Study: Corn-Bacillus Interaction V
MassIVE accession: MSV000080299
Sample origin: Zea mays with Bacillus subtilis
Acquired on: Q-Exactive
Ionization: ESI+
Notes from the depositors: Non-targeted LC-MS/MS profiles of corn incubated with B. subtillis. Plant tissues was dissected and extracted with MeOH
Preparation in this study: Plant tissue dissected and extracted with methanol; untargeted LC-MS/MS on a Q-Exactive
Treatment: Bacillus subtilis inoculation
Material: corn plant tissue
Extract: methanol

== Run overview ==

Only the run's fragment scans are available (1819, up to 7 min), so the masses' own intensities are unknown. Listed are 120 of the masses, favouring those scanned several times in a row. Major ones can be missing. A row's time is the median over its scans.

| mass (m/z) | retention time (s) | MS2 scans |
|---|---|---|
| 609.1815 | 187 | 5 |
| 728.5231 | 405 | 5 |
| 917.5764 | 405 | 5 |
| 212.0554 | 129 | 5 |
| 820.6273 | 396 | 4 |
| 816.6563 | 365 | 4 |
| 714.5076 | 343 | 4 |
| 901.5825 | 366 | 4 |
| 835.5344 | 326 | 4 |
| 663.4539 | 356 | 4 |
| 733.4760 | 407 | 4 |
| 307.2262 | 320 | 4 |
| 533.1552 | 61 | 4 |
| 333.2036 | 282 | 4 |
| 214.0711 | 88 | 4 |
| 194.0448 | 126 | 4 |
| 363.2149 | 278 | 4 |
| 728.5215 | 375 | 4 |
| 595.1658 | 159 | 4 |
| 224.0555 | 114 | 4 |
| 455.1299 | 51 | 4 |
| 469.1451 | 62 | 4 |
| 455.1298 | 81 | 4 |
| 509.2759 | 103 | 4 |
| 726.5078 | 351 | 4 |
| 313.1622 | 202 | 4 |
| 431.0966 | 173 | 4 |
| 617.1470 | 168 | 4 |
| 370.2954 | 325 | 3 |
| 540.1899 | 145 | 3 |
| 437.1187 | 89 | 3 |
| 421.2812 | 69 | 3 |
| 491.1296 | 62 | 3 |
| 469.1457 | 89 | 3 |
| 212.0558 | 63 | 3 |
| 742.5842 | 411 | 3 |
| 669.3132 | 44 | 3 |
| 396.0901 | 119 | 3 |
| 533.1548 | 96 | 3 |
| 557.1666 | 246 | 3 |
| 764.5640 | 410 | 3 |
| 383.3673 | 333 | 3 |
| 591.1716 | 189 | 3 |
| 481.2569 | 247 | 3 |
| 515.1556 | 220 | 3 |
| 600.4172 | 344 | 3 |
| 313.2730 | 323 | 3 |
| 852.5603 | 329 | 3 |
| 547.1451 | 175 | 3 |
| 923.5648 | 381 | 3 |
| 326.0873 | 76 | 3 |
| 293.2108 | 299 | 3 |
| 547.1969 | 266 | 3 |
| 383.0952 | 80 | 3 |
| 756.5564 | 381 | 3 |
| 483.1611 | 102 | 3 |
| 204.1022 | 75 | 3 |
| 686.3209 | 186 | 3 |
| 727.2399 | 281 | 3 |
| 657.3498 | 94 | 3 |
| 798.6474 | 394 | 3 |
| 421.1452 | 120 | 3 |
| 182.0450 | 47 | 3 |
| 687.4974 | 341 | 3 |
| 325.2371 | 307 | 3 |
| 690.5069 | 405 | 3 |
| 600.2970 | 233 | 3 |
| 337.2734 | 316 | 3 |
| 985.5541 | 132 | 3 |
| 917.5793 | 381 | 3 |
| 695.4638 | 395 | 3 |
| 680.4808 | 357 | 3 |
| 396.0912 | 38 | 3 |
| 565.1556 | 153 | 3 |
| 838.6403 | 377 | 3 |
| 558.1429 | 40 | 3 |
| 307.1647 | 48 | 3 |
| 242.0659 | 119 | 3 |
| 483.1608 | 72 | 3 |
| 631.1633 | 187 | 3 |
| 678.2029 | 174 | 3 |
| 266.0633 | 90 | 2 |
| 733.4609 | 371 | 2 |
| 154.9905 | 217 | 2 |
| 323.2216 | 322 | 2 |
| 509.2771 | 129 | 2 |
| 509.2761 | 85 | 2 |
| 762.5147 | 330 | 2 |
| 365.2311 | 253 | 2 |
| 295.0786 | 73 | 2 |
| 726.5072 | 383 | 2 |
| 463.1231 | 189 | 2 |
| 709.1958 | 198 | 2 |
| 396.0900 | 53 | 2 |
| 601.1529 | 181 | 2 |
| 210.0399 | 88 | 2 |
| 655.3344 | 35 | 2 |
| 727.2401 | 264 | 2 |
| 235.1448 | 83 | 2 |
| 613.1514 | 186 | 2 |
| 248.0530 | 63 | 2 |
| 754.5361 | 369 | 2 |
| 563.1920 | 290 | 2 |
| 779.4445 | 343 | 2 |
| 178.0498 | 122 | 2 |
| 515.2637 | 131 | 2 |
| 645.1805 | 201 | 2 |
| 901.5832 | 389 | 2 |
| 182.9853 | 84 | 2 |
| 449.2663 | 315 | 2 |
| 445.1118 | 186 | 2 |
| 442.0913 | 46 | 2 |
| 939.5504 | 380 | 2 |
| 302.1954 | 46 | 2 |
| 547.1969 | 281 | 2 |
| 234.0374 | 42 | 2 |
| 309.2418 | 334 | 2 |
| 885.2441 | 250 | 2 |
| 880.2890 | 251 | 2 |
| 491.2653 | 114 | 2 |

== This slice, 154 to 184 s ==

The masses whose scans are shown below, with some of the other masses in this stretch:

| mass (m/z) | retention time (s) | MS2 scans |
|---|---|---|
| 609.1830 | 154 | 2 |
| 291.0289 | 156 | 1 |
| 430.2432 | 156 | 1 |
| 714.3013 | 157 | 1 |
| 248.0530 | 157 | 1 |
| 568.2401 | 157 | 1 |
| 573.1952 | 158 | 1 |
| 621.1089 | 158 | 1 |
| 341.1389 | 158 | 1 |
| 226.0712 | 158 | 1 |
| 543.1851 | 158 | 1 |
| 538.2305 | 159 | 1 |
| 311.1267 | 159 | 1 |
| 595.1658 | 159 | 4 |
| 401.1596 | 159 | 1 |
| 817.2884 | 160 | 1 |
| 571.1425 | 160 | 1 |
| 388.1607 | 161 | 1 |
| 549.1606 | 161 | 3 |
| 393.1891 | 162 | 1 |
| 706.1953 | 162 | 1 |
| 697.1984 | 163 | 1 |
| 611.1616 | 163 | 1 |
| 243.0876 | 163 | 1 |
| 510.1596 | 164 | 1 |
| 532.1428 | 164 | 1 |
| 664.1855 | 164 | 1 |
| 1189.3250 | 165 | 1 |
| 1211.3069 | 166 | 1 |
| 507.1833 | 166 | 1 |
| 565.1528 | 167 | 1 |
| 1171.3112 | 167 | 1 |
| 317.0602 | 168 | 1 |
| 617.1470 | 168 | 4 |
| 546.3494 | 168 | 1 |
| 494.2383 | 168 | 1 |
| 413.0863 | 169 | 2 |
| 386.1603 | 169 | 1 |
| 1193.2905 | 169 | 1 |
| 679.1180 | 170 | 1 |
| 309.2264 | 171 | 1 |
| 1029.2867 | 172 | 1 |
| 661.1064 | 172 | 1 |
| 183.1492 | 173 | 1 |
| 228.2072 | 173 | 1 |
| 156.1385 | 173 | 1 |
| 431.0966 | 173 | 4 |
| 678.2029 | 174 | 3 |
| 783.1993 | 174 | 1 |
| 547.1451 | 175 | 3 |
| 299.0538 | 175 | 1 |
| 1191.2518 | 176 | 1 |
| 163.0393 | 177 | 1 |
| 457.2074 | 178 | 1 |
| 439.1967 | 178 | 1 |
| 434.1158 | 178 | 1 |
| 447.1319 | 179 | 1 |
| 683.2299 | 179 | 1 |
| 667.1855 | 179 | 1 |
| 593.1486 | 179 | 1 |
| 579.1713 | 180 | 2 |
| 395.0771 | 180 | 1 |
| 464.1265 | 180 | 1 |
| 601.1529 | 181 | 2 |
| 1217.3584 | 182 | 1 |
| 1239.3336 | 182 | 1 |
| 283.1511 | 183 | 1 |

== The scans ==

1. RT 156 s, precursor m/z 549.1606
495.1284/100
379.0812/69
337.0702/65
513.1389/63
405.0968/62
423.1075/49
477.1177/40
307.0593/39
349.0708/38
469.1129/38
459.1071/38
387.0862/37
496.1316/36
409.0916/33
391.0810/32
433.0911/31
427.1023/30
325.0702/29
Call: Ion C26H29O13+, likely [M+H]+ of C26H28O13; structure open. Likely class: Flavonoids.
Chance of each structure for C26H28O13 [M+H]+: 0.08 CC1OC(c2c(O)c(C3OCC(O)C(O)C3O)c3oc(-c4ccc(O)cc4)cc(=O)c3c2O)C(O)C(O)C1O (in silico) | 0.04 CC1OC(c2c(O)c(C3OCC(O)C(O)C3O)c(O)c3c(=O)cc(-c4ccc(O)cc4)oc23)C(O)C(O)C1O (in silico) | 0.88 not listed
Peaks: 307.0593 C18H11O5+ | 325.0702 C18H13O6+ | 337.0702 C19H13O6+ | 387.0862 C23H15O6+ | 405.0968 C23H17O7+ | 423.1075 C23H19O8+ | 427.1023 C22H19O9+ | 433.0911 C24H17O8+ | 459.1071 C26H19O8+ | 469.1129 C24H21O10+ | 477.1177 C26H21O9+ | 495.1284 C26H23O10+ loss of 3 H2O | 513.1389 C26H25O11+ loss of 2 H2O

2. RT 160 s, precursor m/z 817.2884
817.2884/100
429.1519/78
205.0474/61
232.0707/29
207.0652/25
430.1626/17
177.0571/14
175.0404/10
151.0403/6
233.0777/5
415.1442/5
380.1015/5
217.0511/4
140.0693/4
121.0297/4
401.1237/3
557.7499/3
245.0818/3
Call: Ion C38H50NaO18+, likely [M+Na]+ of C38H50O18; structure open.
Chance of each structure for C38H50O18 [M+Na]+: 0.12 COc1cc(C(O)C(CO)Oc2c(OC)cc(C(O)C(CO)Oc3c(OC)cc(C=CCO)cc3OC)cc2OC)ccc1OC1OC(CO)C(O)C(O)C1O (in silico) | 0.88 not listed
Peaks: 205.0474 C9H10NaO4+ | 207.0652 C11H11O4+ | 232.0707 C11H13NaO4+• | 233.0777 C11H14NaO4+ | 245.0818 C14H13O4+ | 401.1237 C21H21O8+ | 429.1519 C21H26NaO8+ | 430.1626 C23H26O8+• | 817.2884 C38H50NaO18+ (precursor)

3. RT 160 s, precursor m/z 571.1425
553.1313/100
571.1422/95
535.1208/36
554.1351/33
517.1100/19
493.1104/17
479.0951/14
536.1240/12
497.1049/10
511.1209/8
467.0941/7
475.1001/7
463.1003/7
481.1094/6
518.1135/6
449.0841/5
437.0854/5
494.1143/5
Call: Appears at about the same time as scan 1, and the two masses fit one molecule, C26H28O13, as [M+H]+ there and [M+Na]+ here. [M+Na]+ of C26H28O13; a weak lead is Chrysin 6-C-glucoside 8-C-arabinoside, O=c1cc(-c2ccccc2)oc2c(C3OCC(O)C(O)C3O)c(O)c(C3OC(CO)C(O)C(O)C3O)c(O)c12 or something close to it. Likely class: Flavonoids.
Peaks: 449.0841 C22H18NaO9+ | 467.0941 C22H20NaO10+ | 481.1094 C23H22NaO10+ loss of C3H6O3 | 497.1049 C23H22NaO11+ loss of C3H6O2 | 511.1209 C24H24NaO11+ loss of C2H4O2 | 553.1313 C26H26NaO12+ loss of H2O | 571.1422 C26H28NaO13+ (precursor)

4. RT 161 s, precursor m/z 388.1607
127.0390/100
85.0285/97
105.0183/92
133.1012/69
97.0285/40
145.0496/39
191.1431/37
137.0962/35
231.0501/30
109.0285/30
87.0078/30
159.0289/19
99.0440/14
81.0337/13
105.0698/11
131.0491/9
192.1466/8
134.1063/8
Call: Ion C17H26NO9+, likely [M+NH4]+ of C17H22O9; structure open.
Chance of each structure for C17H22O9 [M+NH4]+: 0.11 O=C(O)CC(=O)OCC1OC(OCCc2ccccc2)C(O)C(O)C1O (in silico) | 0.89 not listed
Peaks: 81.0337 C5H5O+ | 85.0285 C4H5O2+ | 87.0078 C3H3O3+ | 97.0285 C5H5O2+ | 99.0440 C5H7O2+ | 105.0183 C3H5O4+ | 105.0698 C8H9+ | 109.0285 C6H5O2+ | 127.0390 C6H7O3+ | 131.0491 C9H7O+ | 133.1012 C10H13+ | 137.0962 C9H13O+ | 145.0496 C6H9O4+ | 159.0289 C6H7O5+ | 191.1431 C13H19O+ | 231.0501 C9H11O7+

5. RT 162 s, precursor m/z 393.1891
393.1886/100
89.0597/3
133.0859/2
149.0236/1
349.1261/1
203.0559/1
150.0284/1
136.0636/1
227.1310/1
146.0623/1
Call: Tentative composition C21H29O7+. This scan alone may not settle the call.
Peaks: 89.0597 C4H9O2+ | 133.0859 C6H13O3+ | 149.0236 C8H5O3+ | 203.0559 C8H11O6+ | 393.1886 C21H29O7+ (precursor)

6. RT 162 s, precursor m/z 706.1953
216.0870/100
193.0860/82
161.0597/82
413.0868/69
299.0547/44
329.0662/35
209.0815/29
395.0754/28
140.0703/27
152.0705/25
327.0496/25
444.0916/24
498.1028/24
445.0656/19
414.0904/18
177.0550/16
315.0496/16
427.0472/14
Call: Formula only (level 4): ion C30H35F3NO15+; adduct uncertain.
Peaks: 152.0705 C8H10NO2+ | 161.0597 C10H9O2+

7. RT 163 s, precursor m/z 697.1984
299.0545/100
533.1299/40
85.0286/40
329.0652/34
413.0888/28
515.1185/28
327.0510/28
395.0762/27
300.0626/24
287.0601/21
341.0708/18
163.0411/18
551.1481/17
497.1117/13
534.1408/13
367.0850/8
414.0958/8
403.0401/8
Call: Tentative composition C31H37O18+.
Peaks: 85.0286 C4H5O2+ | 287.0601 C8H15O11+ | 299.0545 C16H11O6+ | 300.0626 C16H12O6+• | 327.0510 C17H11O7+ | 329.0652 C17H13O7+ | 341.0708 C11H17O12+ | 395.0762 C21H15O8+ | 413.0888 C21H17O9+ | 497.1117 C18H25O16+ | 515.1185 C25H23O12+ | 533.1299 C25H25O13+ | 534.1408 C18H30O18+•

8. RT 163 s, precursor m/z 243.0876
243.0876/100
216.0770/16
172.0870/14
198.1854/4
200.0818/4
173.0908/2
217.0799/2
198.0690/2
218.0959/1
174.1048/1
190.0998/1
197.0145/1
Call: C12H10N4O2, seen as [M+H]+. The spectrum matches lumichrome, Cc1cc2nc3[nH]c(=O)[nH]c(=O)c3nc2cc1C (MSI level 2).
Peaks: 172.0870 C10H10N3+ loss of C2HNO2 | 200.0818 C11H10N3O+ loss of HNCO | 216.0770 C11H10N3O2+ loss of HCN | 243.0876 C12H11N4O2+ (precursor)

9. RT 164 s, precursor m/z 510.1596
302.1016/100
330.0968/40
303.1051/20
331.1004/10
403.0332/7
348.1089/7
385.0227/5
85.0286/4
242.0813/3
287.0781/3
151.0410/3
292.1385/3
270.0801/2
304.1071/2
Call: Ion C23H28NO12+, likely [M+H]+ of C23H27NO12; structure open.
Peaks: 302.1016 C16H16NO5+ | 330.0968 C17H16NO6+ | 348.1089 C17H18NO7+

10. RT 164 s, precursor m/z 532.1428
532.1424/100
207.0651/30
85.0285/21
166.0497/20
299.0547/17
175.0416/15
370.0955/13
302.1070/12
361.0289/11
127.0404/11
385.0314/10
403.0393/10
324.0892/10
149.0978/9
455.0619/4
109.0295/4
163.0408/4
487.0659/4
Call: Appears at about the same time as scan 9, and the two masses fit one molecule, C23H27NO12, as [M+H]+ there and [M+Na]+ here. So this ion is probably C23H27NNaO12+.
Peaks: 85.0285 C4H5O2+ | 166.0497 C8H8NO3+ | 207.0651 C11H11O4+ | 299.0547 C16H11O6+ | 324.0892 C9H19NNaO10+ | 361.0289 C12H11NO12+• | 532.1424 C23H27NNaO12+ (precursor)

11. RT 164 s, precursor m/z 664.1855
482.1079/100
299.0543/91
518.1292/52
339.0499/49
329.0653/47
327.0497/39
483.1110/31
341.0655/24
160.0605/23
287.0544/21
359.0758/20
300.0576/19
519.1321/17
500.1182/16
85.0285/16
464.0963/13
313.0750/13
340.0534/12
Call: Ion C30H34NO16+, likely [M+H]+ of C30H33NO16; structure open.
Peaks: 85.0285 C4H5O2+ | 160.0605 C6H10NO4+ | 287.0544 C15H11O6+ | 299.0543 C16H11O6+ | 313.0750 C10H17O11+ | 327.0497 C17H11O7+ | 329.0653 C17H13O7+ | 339.0499 C18H11O7+ | 341.0655 C18H13O7+ | 359.0758 C18H15O8+ | 464.0963 C21H20O12+• | 482.1079 C24H20NO10+ | 500.1182 C24H22NO11+ | 518.1292 C24H24NO12+

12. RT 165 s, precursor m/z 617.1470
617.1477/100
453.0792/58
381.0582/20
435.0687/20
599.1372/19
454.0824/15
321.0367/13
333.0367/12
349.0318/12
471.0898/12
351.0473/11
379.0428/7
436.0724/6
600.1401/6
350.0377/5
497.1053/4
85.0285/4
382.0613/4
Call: Likely 2''-O-rhamnosylisoorietin, CC1OC(OC2C(c3c(O)cc4oc(-c5ccc(O)c(O)c5)cc(=O)c4c3O)OC(CO)C(O)C2O)C(O)C(O)C1O or a close isomer (C27H30O15, [M+Na]+).
Chance of each structure for C27H30O15 [M+Na]+: 0.33 2''-O-rhamnosylisoorietin, CC1OC(OC2C(c3c(O)cc4oc(-c5ccc(O)c(O)c5)cc(=O)c4c3O)OC(CO)C(O)C2O)C(O)C(O)C1O | 0.04 Orientin 2''-O-rhamnoside, CC1OC(OC2C(c3c(O)cc(O)c4c(=O)cc(-c5ccc(O)c(O)c5)oc34)OC(CO)C(O)C2O)C(O)C(O)C1O | 0.63 not listed
Peaks: 85.0285 C4H5O2+ | 321.0367 C16H10NaO6+ | 333.0367 C17H10NaO6+ | 349.0318 C17H10NaO7+ | 351.0473 C17H12NaO7+ | 379.0428 C18H12NaO8+ | 381.0582 C18H14NaO8+ | 435.0687 C21H16NaO9+ | 453.0792 C21H18NaO10+ | 471.0898 C21H20NaO11+ | 599.1372 C27H28NaO14+ loss of H2O | 617.1477 C27H30NaO15+ (precursor)

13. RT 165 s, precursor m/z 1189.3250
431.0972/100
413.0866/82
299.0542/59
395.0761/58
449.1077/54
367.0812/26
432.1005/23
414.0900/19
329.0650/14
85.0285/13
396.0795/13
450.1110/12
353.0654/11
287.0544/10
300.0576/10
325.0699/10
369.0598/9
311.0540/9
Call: Ion formula C54H61O30+; adduct and structure open. Likely class: Flavonoids.
Peaks: 85.0285 C4H5O2+ | 287.0544 C15H11O6+ | 299.0542 C16H11O6+ | 311.0540 C17H11O6+ | 325.0699 C18H13O6+ | 329.0650 C17H13O7+ | 353.0654 C19H13O7+ | 367.0812 C20H15O7+ | 369.0598 C19H13O8+ | 395.0761 C21H15O8+ | 413.0866 C21H17O9+ | 431.0972 C21H19O10+ | 449.1077 C21H21O11+

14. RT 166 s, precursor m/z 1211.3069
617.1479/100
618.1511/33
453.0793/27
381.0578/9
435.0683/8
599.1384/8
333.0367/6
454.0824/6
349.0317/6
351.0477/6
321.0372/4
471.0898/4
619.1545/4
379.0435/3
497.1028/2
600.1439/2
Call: Elutes with scan 12, and together they fit one molecule, C27H30O15, as [M+Na]+ there and [2M+Na]+ here. The ion is then C54H60NaO30+.

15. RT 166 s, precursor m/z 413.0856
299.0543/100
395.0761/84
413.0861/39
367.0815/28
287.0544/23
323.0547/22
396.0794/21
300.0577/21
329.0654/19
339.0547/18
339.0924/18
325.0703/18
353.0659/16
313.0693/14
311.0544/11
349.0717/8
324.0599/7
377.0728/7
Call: Ion formula C21H17O9+; adduct and structure open.
Peaks: 287.0544 C15H11O6+ | 299.0543 C16H11O6+ | 311.0544 C17H11O6+ | 313.0693 C17H13O6+ | 323.0547 C18H11O6+ loss of C3H6O3 | 325.0703 C18H13O6+ loss of C3H4O3 | 329.0654 C17H13O7+ loss of C4H4O2 | 349.0717 C20H13O6+ loss of CH2O2 + H2O | 353.0659 C19H13O7+ loss of C2H4O2 | 367.0815 C20H15O7+ loss of CH2O2 | 395.0761 C21H15O8+ loss of H2O | 413.0861 C21H17O9+ (precursor)

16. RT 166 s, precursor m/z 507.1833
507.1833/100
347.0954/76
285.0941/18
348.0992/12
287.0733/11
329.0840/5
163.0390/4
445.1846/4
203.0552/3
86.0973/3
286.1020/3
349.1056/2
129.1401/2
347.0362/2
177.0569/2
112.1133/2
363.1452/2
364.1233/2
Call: Tentative composition C23H32NaO11+.
Peaks: 163.0390 C9H7O3+ | 285.0941 C11H18NaO7+ | 287.0733 C10H16NaO8+ | 329.0840 C12H18NaO9+ | 445.1846 C22H30NaO8+ loss of CH2O3 | 507.1833 C23H32NaO11+ (precursor)

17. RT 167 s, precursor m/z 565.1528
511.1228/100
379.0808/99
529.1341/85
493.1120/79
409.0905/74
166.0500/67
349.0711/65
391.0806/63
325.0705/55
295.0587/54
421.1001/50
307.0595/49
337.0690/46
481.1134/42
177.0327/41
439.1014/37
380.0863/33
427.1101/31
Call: [M+H]+ of C26H28O14. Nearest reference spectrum Isoschaftoside, O=c1cc(-c2ccc(O)cc2)oc2c(C3OC(CO)C(O)C(O)C3O)c(O)c(C3OCC(O)C(O)C3O)c(O)c12; the fit is partial, so an isomer is as likely.
Peaks: 295.0587 C17H11O5+ | 307.0595 C18H11O5+ | 325.0705 C18H13O6+ | 337.0690 C19H13O6+ | 439.1014 C23H19O9+ | 481.1134 C25H21O10+ | 493.1120 C26H21O10+ | 511.1228 C26H23O11+ loss of 3 H2O | 529.1341 C26H25O12+ loss of 2 H2O

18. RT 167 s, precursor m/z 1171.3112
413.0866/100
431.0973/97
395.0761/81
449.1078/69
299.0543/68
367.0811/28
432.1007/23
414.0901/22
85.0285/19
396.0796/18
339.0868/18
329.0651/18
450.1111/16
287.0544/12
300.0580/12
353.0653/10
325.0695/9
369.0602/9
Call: Ion formula C54H59O29+; adduct and structure open. This ion alone may not settle the call.
Peaks: 85.0285 C4H5O2+ | 287.0544 C15H11O6+ | 299.0543 C16H11O6+ | 325.0695 C18H13O6+ | 329.0651 C17H13O7+ | 339.0868 C19H15O6+ | 353.0653 C19H13O7+ | 367.0811 C20H15O7+ | 369.0602 C19H13O8+ | 395.0761 C21H15O8+ | 413.0866 C21H17O9+ | 431.0973 C21H19O10+ | 449.1078 C21H21O11+

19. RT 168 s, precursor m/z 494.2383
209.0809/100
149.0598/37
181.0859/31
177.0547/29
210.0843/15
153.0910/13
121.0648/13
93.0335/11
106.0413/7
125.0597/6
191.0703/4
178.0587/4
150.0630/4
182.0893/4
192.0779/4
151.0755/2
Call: Ion C25H36NO9+, likely [M+NH4]+ of C25H32O9; structure open.
Chance of each structure for C25H32O9 [M+NH4]+: 0.12 COc1cc(C(OC(C)=O)C(C)Oc2c(OC)cc(C=CCO)cc2OC)cc(OC)c1OC | 0.88 not listed
Peaks: 93.0335 C6H5O+ | 121.0648 C8H9O+ | 125.0597 C7H9O2+ | 149.0598 C9H9O2+ | 153.0910 C9H13O2+ | 177.0547 C10H9O3+ | 181.0859 C10H13O3+ | 191.0703 C11H11O3+ | 209.0809 C11H13O4+

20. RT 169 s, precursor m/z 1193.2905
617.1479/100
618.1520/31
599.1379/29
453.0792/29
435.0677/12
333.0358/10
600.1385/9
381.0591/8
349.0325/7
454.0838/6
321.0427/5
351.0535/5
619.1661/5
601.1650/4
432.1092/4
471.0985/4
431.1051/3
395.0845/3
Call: Tentative composition C54H58NaO29+. This ion alone may not settle the call. Much of the strong signal is not assigned to this ion.

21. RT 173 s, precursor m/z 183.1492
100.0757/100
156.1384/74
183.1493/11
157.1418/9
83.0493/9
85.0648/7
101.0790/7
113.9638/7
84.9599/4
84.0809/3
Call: Ion C10H19N2O+, likely [M+H]+ of C10H18N2O; structure open.
Peaks: 83.0493 C5H7O+ | 85.0648 C5H9O+ loss of C5H10N2 | 100.0757 C5H10NO+ loss of C5H9N | 156.1384 C9H18NO+ loss of HCN | 183.1493 C10H19N2O+ (precursor)

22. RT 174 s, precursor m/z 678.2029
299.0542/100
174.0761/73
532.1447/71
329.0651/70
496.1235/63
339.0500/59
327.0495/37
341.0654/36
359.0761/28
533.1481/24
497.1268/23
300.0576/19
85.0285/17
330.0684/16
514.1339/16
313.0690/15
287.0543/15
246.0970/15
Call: Ion C31H36NO16+, likely [M+H]+ of C31H35NO16; structure open.
Peaks: 85.0285 C4H5O2+ | 174.0761 C7H12NO4+ | 246.0970 C10H16NO6+ | 287.0543 C15H11O6+ | 299.0542 C16H11O6+ | 313.0690 C17H13O6+ | 327.0495 C17H11O7+ | 329.0651 C17H13O7+ | 339.0500 C18H11O7+ | 341.0654 C18H13O7+ | 359.0761 C18H15O8+ | 496.1235 C25H22NO10+ | 514.1339 C25H24NO11+ | 532.1447 C25H26NO12+

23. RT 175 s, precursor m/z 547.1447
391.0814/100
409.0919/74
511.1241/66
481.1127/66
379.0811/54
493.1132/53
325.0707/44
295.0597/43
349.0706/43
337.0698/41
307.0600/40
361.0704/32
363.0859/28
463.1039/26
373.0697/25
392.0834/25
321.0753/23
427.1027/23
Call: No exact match. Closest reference: Isoschaftoside, O=c1cc(-c2ccc(O)cc2)oc2c(C3OC(CO)C(O)C(O)C3O)c(O)c(C3OCC(O)C(O)C3O)c(O)c12 ([M+H]+ 565.1552), shifted by -18.0106 (-H2O). That gives C26H27O13+. Treat the relationship as a lead only.
Peaks: 295.0597 C17H11O5+ | 307.0600 C18H11O5+ | 325.0707 C18H13O6+ | 337.0698 C19H13O6+ | 349.0706 C20H13O6+ | 363.0859 C21H15O6+ | 379.0811 C21H15O7+ | 409.0919 C22H17O8+ | 427.1027 C22H19O9+ | 463.1039 C25H19O9+ | 481.1127 C25H21O10+ | 493.1132 C26H21O10+ loss of 3 H2O | 511.1241 C26H23O11+ loss of 2 H2O

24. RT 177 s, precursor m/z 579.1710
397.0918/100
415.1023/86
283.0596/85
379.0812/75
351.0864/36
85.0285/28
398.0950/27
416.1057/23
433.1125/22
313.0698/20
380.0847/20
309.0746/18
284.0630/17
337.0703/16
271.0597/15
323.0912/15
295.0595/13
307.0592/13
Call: Likely isovitexin 2''-O-rhamnoside, CC1OC(OC2C(c3c(O)cc4oc(-c5ccc(O)cc5)cc(=O)c4c3O)OC(CO)C(O)C2O)C(O)C(O)C1O or a close isomer (C27H30O14, [M+H]+).
Peaks: 85.0285 C4H5O2+ | 271.0597 C15H11O5+ | 283.0596 C16H11O5+ | 295.0595 C17H11O5+ | 307.0592 C18H11O5+ | 309.0746 C18H13O5+ | 313.0698 C17H13O6+ | 323.0912 C19H15O5+ | 337.0703 C19H13O6+ | 351.0864 C20H15O6+ | 397.0918 C21H17O8+ | 415.1023 C21H19O9+ | 433.1125 C21H21O10+

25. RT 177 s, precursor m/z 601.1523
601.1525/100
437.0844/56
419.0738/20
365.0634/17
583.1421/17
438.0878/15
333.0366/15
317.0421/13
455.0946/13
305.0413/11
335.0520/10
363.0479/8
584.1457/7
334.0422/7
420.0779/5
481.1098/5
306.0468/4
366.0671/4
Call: Appears at about the same time as scan 24, and together they fit one molecule, C27H30O14, as [M+H]+ there and [M+Na]+ here. Tentative: isovitexin 2''-O-rhamnoside (C27H30O14, [M+Na]+), CC1OC(OC2C(c3c(O)cc4oc(-c5ccc(O)cc5)cc(=O)c4c3O)OC(CO)C(O)C2O)C(O)C(O)C1O, or a close isomer.
Peaks: 305.0413 C16H10NaO5+ | 335.0520 C17H12NaO6+ | 365.0634 C18H14NaO7+ | 419.0738 C21H16NaO8+ | 437.0844 C21H18NaO9+ | 455.0946 C21H20NaO10+ | 481.1098 C23H22NaO10+ | 583.1421 C27H28NaO13+ loss of H2O | 601.1525 C27H30NaO14+ (precursor)

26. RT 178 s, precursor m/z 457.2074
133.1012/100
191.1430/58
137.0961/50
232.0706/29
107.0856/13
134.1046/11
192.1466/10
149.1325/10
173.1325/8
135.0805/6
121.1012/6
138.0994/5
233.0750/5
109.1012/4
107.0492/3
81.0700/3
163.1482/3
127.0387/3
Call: Ion formula C22H33O10+; adduct and structure open.
Peaks: 107.0856 C8H11+ | 121.1012 C9H13+ | 133.1012 C10H13+ | 135.0805 C9H11O+ | 137.0961 C9H13O+ | 149.1325 C11H17+ | 173.1325 C13H17+ | 191.1430 C13H19O+

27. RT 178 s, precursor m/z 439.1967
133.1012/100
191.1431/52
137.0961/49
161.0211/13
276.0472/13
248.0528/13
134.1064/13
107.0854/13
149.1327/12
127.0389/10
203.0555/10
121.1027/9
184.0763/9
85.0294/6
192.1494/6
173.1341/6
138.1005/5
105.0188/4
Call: Ion formula C22H31O9+; adduct and structure open.
Peaks: 85.0294 C4H5O2+ | 105.0188 C3H5O4+ | 107.0854 C8H11+ | 127.0389 C6H7O3+ | 133.1012 C10H13+ | 137.0961 C9H13O+ | 149.1327 C11H17+ | 191.1431 C13H19O+ | 203.0555 C8H11O6+ | 248.0528 C9H12O8+• | 276.0472 C10H12O9+•

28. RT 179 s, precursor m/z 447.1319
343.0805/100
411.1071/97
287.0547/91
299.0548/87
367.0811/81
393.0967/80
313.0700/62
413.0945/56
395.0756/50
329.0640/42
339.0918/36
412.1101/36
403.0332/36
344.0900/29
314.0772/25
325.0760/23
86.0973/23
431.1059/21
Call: Low-mass fragments fit 86.0973 C5H12N+. Commonly read as 86.0973 (leucine or isoleucine immonium), though other structures fit.

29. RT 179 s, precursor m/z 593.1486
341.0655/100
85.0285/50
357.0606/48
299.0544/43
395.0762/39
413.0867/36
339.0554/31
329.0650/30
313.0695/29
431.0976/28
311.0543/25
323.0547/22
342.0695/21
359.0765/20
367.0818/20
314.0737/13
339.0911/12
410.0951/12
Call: Ion C27H29O15+, likely [M+H]+ of C27H28O15; structure open. Likely class: Flavonoids.
Peaks: 85.0285 C4H5O2+ | 299.0544 C16H11O6+ | 311.0543 C17H11O6+ | 313.0695 C17H13O6+ | 323.0547 C18H11O6+ | 329.0650 C17H13O7+ | 339.0554 C11H15O12+ | 339.0911 C12H19O11+ | 341.0655 C18H13O7+ | 357.0606 C18H13O8+ | 359.0765 C18H15O8+ | 367.0818 C20H15O7+ | 395.0762 C21H15O8+ | 413.0867 C21H17O9+ | 431.0976 C21H19O10+

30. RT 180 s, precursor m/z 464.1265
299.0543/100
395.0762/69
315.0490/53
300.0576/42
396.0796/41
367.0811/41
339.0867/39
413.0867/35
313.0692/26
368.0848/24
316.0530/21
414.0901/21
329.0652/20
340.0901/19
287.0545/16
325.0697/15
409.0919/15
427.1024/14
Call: Ion formula C22H23O11+; adduct and structure open. The selected precursor is its M+1 isotope peak.

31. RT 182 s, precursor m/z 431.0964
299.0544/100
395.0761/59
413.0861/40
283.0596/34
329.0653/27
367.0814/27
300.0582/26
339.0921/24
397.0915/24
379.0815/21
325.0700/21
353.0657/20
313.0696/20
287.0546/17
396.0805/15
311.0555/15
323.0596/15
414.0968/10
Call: Ion C21H19O10+, likely [M+H]+ of C21H18O10; structure open. Likely class: Flavonoids.
Chance of each structure for C21H18O10 [M+H]+: 0.12 Derhamnosylmaysin, CC1OC(c2c(O)cc3oc(-c4ccc(O)c(O)c4)cc(=O)c3c2O)C(O)C(O)C1=O | 0.88 not listed
Peaks: 283.0596 C16H11O5+ | 287.0546 C15H11O6+ | 299.0544 C16H11O6+ | 311.0555 C17H11O6+ | 313.0696 C17H13O6+ | 325.0700 C18H13O6+ | 329.0653 C17H13O7+ | 353.0657 C19H13O7+ loss of C2H6O3 | 367.0814 C20H15O7+ loss of CH2O2 + H2O | 395.0761 C21H15O8+ loss of 2 H2O | 413.0861 C21H17O9+ loss of H2O | 414.0968 C21H18O9+•

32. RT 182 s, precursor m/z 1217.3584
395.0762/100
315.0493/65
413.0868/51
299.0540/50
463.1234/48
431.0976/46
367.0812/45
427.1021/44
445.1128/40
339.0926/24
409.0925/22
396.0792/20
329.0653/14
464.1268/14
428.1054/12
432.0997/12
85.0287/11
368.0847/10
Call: Ion formula C56H65O30+; adduct and structure open.
Peaks: 85.0287 C4H5O2+ | 299.0540 C16H11O6+ | 315.0493 C16H11O7+ | 329.0653 C17H13O7+ | 339.0926 C12H19O11+ | 367.0812 C20H15O7+ | 395.0762 C21H15O8+ | 409.0925 C22H17O8+ | 413.0868 C21H17O9+ | 427.1021 C22H19O9+ | 431.0976 C21H19O10+ | 445.1128 C22H21O10+ | 463.1234 C22H23O11+

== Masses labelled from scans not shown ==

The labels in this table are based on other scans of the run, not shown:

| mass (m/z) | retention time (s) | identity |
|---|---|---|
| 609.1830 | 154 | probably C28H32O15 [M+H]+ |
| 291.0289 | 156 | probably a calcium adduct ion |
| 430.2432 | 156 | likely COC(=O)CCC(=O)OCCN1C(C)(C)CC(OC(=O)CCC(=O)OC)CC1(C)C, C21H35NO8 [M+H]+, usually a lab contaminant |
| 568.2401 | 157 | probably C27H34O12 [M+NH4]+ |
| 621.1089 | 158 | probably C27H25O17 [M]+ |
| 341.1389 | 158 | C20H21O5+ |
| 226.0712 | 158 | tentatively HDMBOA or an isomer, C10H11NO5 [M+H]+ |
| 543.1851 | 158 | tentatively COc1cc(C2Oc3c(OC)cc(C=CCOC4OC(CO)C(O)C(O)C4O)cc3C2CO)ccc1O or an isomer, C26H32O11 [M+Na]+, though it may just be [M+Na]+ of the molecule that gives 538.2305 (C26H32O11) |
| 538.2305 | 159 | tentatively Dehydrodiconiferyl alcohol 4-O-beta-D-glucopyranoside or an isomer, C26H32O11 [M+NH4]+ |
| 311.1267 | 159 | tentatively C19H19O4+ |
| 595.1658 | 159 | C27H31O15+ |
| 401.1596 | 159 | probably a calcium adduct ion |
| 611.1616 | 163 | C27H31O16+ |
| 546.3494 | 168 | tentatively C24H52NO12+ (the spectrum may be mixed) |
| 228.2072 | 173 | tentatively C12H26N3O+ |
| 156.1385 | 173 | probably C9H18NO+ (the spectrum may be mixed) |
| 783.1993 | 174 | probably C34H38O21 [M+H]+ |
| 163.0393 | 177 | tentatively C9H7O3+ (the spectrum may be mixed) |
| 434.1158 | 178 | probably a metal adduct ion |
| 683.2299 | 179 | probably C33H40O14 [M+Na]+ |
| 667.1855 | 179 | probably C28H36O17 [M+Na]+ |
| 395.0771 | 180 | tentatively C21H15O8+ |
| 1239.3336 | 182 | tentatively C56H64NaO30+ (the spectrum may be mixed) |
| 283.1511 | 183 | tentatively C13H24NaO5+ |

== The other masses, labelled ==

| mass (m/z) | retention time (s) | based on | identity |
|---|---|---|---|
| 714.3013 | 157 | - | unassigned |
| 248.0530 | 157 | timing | probably [M+Na]+ of the molecule that gives 226.0712 (tentatively HDMBOA or an isomer) |
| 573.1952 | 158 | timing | probably [M+Na]+ of the molecule that gives 568.2401 (C27H34O12) |
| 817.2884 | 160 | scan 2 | probably C38H50O18 [M+Na]+ |
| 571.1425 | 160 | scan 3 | tentatively Chrysin 6-C-glucoside 8-C-arabinoside or an isomer, C26H28O13 [M+Na]+ |
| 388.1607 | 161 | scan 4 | probably C17H22O9 [M+NH4]+ |
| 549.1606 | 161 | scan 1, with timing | probably [M+H]+ of the molecule that gives 571.1425 (tentatively Chrysin 6-C-glucoside 8-C-arabinoside or an isomer) |
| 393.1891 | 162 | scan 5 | tentatively C21H29O7+ |
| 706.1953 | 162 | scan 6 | C30H35F3NO15+ |
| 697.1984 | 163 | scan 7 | tentatively C31H37O18+ |
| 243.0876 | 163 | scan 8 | putatively lumichrome, C12H10N4O2 [M+H]+ |
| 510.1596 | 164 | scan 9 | probably C23H27NO12 [M+H]+ |
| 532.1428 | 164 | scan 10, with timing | probably [M+Na]+ of the molecule that gives 510.1596 (C23H27NO12) |
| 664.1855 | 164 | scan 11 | probably C30H33NO16 [M+H]+ |
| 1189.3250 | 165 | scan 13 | C54H61O30+ |
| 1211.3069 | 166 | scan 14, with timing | probably [2M+Na]+ of the molecule that gives 617.1470 (likely 2''-O-rhamnosylisoorietin or an isomer) |
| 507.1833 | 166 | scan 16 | tentatively C23H32NaO11+ |
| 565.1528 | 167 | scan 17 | tentatively Isoschaftoside or an isomer, C26H28O14 [M+H]+ |
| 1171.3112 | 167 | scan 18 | probably C54H59O29+ |
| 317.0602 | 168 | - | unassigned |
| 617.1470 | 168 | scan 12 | likely 2''-O-rhamnosylisoorietin or an isomer, C27H30O15 [M+Na]+ |
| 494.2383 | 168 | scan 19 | probably C25H32O9 [M+NH4]+ |
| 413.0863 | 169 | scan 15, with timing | probably [M+H-H2O]+ of the molecule that gives 431.0966 (C21H18O10) |
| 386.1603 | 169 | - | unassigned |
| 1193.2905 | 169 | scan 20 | tentatively C54H58NaO29+ (the spectrum may be mixed) |
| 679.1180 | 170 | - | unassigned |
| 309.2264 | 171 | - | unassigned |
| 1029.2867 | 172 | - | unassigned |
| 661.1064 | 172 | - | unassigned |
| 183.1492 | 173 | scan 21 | probably C10H18N2O [M+H]+ |
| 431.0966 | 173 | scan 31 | probably C21H18O10 [M+H]+ |
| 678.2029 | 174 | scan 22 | probably C31H35NO16 [M+H]+ |
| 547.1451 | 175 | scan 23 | C26H27O13+ |
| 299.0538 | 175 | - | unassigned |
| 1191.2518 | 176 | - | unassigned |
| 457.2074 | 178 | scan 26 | C22H33O10+ |
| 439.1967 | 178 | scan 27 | C22H31O9+ |
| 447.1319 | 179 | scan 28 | unassigned |
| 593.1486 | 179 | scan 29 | probably C27H28O15 [M+H]+ |
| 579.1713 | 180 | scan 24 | likely isovitexin 2''-O-rhamnoside or an isomer, C27H30O14 [M+H]+ |
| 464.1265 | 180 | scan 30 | perhaps an isotope peak of C22H23O11+ |
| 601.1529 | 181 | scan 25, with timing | probably [M+Na]+ of the molecule that gives 579.1713 (likely isovitexin 2''-O-rhamnoside or an isomer) |
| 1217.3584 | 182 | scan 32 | C56H65O30+ |

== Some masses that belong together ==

- At 157 s, 2 masses probably come from one molecule, C27H34O12: 568.2401 [M+NH4]+ and 573.1952 [M+Na]+.
- At 158 s, 2 masses probably come from one molecule, tentatively HDMBOA or an isomer (C10H11NO5): 226.0712 [M+H]+ and 248.0530 [M+Na]+.
- At 160 s, 2 masses probably come from one molecule, tentatively Chrysin 6-C-glucoside 8-C-arabinoside or an isomer (C26H28O13): 571.1425 [M+Na]+ and 549.1606 [M+H]+.
- At 164 s, 2 masses probably come from one molecule, C23H27NO12: 510.1596 [M+H]+ and 532.1428 [M+Na]+.
- At 168 s, 2 masses probably come from one molecule, likely 2''-O-rhamnosylisoorietin or an isomer (C27H30O15): 617.1470 [M+Na]+ and 1211.3069 [2M+Na]+.
- At 173 s, 2 masses probably come from one molecule, C21H18O10: 431.0966 [M+H]+ and 413.0863 [M+H-H2O]+.
- At 180 s, 2 masses probably come from one molecule, likely isovitexin 2''-O-rhamnoside or an isomer (C27H30O14): 579.1713 [M+H]+ and 601.1529 [M+Na]+.